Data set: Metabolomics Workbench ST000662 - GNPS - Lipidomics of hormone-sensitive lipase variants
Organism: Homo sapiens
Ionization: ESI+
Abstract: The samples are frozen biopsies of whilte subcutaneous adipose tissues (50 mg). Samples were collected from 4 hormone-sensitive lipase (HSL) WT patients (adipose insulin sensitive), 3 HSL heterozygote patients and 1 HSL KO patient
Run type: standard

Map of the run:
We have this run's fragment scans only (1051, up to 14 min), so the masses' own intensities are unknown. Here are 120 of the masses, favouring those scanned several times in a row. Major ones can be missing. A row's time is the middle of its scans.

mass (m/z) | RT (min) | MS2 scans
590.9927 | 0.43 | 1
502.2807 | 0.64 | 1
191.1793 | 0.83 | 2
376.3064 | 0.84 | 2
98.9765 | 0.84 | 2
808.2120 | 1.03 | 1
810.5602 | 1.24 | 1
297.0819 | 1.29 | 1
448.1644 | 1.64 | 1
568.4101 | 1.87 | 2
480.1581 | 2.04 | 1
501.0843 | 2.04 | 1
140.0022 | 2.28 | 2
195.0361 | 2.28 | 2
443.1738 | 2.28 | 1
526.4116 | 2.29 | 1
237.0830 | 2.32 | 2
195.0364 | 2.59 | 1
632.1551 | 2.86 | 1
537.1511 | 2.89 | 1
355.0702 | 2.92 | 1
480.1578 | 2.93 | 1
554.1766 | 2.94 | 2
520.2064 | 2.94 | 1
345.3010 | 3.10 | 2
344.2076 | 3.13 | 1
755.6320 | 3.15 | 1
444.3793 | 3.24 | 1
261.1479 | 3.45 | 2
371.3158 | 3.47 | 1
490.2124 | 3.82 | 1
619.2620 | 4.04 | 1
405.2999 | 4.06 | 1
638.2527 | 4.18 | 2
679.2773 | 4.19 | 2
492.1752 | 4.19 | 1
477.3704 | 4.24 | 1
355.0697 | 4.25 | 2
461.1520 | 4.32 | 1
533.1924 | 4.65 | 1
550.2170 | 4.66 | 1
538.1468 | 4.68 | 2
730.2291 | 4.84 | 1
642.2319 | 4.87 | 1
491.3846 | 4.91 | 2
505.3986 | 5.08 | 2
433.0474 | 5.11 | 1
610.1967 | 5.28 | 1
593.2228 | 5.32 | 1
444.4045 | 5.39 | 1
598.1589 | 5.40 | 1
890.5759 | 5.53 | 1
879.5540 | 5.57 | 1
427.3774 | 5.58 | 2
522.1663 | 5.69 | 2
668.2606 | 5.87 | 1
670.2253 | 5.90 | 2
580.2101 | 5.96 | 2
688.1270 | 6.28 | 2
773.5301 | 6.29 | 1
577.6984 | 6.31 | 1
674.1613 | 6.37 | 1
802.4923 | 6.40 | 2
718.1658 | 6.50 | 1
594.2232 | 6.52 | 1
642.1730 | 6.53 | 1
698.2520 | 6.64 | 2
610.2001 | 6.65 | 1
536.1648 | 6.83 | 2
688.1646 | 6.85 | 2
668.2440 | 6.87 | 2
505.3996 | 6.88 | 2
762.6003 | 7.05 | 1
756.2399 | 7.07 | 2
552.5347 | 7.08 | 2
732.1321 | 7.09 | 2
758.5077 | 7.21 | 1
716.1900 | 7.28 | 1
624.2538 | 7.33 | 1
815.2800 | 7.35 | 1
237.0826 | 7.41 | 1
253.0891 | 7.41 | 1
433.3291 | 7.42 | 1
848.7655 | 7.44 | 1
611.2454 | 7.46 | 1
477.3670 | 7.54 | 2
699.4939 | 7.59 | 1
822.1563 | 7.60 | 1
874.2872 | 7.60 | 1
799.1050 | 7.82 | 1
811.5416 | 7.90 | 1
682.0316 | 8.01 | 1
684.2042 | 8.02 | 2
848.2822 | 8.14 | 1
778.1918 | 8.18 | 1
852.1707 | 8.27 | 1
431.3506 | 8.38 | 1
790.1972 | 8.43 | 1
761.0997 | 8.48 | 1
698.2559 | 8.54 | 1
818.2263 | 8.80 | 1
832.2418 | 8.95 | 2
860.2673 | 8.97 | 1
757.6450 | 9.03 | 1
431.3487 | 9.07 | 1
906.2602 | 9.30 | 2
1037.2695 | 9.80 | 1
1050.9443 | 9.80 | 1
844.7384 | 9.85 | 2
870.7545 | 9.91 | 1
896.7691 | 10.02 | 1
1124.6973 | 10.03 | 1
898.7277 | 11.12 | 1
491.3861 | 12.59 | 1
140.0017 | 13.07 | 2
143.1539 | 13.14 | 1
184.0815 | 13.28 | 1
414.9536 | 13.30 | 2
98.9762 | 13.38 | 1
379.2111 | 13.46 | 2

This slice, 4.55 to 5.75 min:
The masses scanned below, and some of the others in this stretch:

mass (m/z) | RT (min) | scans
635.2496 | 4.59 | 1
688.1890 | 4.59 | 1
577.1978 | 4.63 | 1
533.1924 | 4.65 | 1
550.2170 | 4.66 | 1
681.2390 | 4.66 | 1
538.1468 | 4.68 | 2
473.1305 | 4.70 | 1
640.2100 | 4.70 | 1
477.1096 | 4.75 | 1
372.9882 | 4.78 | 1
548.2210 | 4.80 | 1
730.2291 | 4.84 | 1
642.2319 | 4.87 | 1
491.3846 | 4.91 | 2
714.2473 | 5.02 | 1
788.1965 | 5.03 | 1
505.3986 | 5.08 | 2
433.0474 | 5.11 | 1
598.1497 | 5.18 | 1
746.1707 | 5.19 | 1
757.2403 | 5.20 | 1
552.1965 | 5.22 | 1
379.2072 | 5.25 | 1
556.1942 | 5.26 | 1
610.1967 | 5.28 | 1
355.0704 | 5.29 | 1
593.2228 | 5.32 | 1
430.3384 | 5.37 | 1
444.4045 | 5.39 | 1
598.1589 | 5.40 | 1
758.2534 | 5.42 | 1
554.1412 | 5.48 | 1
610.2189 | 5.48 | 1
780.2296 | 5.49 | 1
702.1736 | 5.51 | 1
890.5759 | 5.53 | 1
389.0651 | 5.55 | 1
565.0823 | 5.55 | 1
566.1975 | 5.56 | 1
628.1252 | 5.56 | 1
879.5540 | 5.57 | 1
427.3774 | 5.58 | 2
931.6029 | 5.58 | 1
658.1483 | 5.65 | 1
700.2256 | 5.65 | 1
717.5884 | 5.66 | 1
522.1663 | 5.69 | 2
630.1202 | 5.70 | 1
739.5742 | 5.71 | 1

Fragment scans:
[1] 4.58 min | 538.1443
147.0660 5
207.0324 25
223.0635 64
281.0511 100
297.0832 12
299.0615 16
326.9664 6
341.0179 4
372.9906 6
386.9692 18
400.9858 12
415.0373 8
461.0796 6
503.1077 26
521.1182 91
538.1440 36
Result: Neutral losses: NH3 to 521.1182, H2O + NH3 to 503.1077.

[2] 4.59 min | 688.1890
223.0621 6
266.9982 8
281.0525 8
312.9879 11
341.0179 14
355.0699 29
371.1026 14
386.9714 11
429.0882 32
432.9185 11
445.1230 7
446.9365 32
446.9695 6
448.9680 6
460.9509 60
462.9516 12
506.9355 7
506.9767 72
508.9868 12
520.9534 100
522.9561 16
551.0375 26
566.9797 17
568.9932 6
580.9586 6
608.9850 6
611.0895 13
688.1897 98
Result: Likely siloxane background ion. (p = 0.95)

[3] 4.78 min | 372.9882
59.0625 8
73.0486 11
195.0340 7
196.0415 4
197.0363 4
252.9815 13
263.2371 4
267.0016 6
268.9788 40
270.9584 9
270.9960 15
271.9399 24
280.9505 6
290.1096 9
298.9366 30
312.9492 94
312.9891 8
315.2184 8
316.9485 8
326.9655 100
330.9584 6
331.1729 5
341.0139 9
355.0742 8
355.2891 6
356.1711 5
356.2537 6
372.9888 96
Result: Likely inorganic or metal-containing ion. (p = 0.80)

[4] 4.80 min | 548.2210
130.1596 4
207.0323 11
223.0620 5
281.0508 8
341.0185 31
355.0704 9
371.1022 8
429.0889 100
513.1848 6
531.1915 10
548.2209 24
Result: Likely siloxane background ion. (p = 0.95)

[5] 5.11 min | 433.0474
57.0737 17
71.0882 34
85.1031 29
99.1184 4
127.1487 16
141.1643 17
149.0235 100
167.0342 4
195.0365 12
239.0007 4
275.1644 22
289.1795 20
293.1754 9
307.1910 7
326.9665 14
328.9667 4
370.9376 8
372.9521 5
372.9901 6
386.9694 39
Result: Low-mass fragments fit 141.1643 C10H21+, 127.1487 C9H19+.

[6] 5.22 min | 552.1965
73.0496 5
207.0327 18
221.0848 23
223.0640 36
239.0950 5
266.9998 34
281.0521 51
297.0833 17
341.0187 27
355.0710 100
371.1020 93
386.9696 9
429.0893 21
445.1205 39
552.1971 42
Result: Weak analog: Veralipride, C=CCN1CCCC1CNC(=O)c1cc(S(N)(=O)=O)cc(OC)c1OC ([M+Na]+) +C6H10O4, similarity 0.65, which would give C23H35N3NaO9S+.

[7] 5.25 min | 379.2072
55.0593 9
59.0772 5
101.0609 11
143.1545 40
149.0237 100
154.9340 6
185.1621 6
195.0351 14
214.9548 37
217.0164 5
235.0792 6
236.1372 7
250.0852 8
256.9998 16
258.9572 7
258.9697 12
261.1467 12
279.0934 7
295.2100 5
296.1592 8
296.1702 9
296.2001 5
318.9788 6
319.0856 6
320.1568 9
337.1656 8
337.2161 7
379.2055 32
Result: Low-mass fragments fit 143.1545 C8H19N2+, 101.0609 C5H9O2+.

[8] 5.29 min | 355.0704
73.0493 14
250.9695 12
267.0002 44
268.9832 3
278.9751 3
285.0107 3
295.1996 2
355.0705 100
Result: Likely siloxane background ion. (p = 0.95)

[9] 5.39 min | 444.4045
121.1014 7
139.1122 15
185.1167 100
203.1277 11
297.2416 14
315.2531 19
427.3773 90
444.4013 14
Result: Likely formula C26H50O4 ([M+NH4]+, ion C26H54NO4+). (p = 1.00). Likely class: Fatty Acyls.
Assigned peaks:
121.1014: C9H13+
139.1122: C9H15O+
185.1167: C10H17O3+
203.1277: C10H19O4+
315.2531: C18H35O4+
427.3773: C26H51O4+ (NH3 lost)
444.4013: C26H54NO4+ precursor

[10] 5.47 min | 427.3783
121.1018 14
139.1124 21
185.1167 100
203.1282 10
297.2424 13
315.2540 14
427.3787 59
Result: Likely formula C26H50O4 ([M+H]+, ion C26H51O4+). (p = 0.97). Likely class: Fatty Acyls.
Assigned peaks:
121.1018: C9H13+
139.1124: C9H15O+
185.1167: C10H17O3+
203.1282: C10H19O4+
297.2424: C18H33O3+
315.2540: C18H35O4+
427.3787: C26H51O4+ precursor
Candidates for C26H50O4 [M+H]+, with the chance of each:
bis (2ethylhexyl) sebacate, CCCCC(CC)COC(=O)CCCCCCCCC(=O)OCC(CC)CCCC 0.07
Dioctyl sebacate, CCCCCCCCOC(=O)CCCCCCCCC(=O)OCCCCCCCC 0.06
other 0.87

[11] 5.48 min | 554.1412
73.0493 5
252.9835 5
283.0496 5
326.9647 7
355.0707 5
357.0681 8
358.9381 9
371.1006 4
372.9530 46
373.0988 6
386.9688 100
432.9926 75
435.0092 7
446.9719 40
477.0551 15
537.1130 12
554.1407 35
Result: Neutral losses: NH3 to 537.1130.

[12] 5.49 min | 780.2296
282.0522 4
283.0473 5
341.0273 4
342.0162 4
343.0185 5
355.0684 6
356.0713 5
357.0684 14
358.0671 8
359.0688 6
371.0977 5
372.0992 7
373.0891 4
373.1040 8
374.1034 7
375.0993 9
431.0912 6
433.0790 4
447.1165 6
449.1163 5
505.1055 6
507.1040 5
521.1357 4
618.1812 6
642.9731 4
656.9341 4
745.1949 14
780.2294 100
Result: Neutral losses: H2O + NH3 to 745.1949, C6H10O5 to 618.1812.

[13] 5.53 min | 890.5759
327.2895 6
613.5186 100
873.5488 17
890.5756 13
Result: Likely formula C46H81O13P ([M+NH4]+, ion C46H85NO13P+). (p = 0.99). Likely class: Glycerophospholipids.
Assigned peaks:
327.2895: C20H39O3+
613.5186: C40H69O4+
873.5488: C46H82O13P+ (NH3 lost)
890.5756: C46H85NO13P+ precursor

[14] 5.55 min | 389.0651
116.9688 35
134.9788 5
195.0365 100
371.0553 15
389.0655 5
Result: The ion at 195.0365 would be the monomer if this is a proton-bound dimer. Neutral losses: H2O to 371.0553. Ranked ion formulas (unconfirmed): C19H13F3N2O2P+ 0.50.

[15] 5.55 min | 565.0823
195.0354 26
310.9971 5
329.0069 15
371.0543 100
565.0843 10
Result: Ranked ion formulas (unconfirmed): C27H22N2O8PS+ 0.13.

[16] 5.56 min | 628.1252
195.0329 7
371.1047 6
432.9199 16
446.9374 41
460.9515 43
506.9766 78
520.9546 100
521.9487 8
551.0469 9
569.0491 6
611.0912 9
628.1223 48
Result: Likely inorganic or metal-containing ion. (p = 0.80)

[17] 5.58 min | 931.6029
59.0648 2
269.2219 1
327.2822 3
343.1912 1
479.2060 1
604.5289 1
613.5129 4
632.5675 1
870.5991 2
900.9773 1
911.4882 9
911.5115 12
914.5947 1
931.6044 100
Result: The ion is C48H88N2O13P+. This ion alone may not settle the call.

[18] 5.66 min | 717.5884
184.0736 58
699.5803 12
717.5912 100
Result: Lipid: SM 35:1;O2 (C40H81N2O6P, [M+H]+). Sum composition; the individual chains are not resolved.
Assigned peaks:
184.0736: C5H15NO4P+
699.5803: C40H80N2O5P+ (H2O lost)
717.5912: C40H82N2O6P+ precursor

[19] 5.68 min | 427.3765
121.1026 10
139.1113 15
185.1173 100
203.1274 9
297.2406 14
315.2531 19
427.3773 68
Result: Likely formula C26H50O4 ([M+H]+, ion C26H51O4+). (p = 0.98). Likely class: Fatty Acyls.
Assigned peaks:
121.1026: C9H13+
139.1113: C9H15O+
185.1173: C10H17O3+
203.1274: C10H19O4+
297.2406: C18H33O3+
315.2531: C18H35O4+
427.3773: C26H51O4+ precursor

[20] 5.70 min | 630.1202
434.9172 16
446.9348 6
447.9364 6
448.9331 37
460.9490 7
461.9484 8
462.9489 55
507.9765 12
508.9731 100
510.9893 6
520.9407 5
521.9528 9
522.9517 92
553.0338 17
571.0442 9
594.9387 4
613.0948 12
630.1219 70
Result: Likely inorganic or metal-containing ion. (p = 0.80)

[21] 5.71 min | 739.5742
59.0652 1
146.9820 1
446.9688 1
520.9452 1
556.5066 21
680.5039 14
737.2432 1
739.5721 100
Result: Elutes with scan 18, and together they fit one molecule, C40H81N2O6P, as [M+H]+ there and [M+Na]+ here. So this ion is probably C40H81N2NaO6P+.
Assigned peaks:
146.9820: C2H5NaO4P+
680.5039: C37H72NNaO6P+ (C3H9N lost)
739.5721: C40H81N2NaO6P+ precursor

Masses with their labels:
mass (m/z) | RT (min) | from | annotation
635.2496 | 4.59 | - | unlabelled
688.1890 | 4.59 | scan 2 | probably a siloxane background ion
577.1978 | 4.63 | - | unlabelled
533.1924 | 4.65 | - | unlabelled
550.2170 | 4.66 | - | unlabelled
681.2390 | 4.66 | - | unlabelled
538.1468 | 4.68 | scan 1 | unlabelled
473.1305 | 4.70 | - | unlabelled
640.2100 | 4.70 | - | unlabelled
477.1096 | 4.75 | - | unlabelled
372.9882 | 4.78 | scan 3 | probably an inorganic or metal-containing ion
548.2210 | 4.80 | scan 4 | probably a siloxane background ion
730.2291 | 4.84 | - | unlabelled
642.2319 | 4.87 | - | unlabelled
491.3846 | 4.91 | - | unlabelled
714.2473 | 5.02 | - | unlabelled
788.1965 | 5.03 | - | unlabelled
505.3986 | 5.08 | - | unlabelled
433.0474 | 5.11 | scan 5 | unlabelled
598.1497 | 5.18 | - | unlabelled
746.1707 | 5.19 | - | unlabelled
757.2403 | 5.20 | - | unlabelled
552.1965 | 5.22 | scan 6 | unlabelled
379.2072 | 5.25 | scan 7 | unlabelled
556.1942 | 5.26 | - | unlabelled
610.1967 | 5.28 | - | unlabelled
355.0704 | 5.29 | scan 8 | probably a siloxane background ion
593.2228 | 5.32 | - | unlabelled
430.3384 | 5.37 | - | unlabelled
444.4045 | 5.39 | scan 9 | probably C26H50O4 [M+NH4]+
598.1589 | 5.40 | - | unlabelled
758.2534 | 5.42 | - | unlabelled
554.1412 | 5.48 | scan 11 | unlabelled
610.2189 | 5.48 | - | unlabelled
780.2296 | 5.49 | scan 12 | unlabelled
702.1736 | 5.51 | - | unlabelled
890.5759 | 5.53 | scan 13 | probably C46H81O13P [M+NH4]+
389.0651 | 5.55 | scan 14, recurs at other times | unlabelled (perhaps background, or a peak's tail)
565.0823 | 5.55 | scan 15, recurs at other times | unlabelled (perhaps background, or a peak's tail)
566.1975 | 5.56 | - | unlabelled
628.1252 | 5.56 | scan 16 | probably an inorganic or metal-containing ion
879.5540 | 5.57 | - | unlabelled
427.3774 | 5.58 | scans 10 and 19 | probably C26H50O4 [M+H]+
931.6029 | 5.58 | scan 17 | probably C48H88N2O13P+
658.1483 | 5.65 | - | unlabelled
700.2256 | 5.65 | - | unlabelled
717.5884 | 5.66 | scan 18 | SM 35:1;O2, C40H81N2O6P [M+H]+
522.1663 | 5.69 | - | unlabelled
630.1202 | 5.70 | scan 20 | probably an inorganic or metal-containing ion
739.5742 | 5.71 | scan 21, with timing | probably [M+Na]+ of the molecule that gives 717.5884 (SM 35:1;O2)

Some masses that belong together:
- At 5.66 min, 2 masses probably come from one molecule, SM 35:1;O2 (C40H81N2O6P): 717.5884 [M+H]+ and 739.5742 [M+Na]+.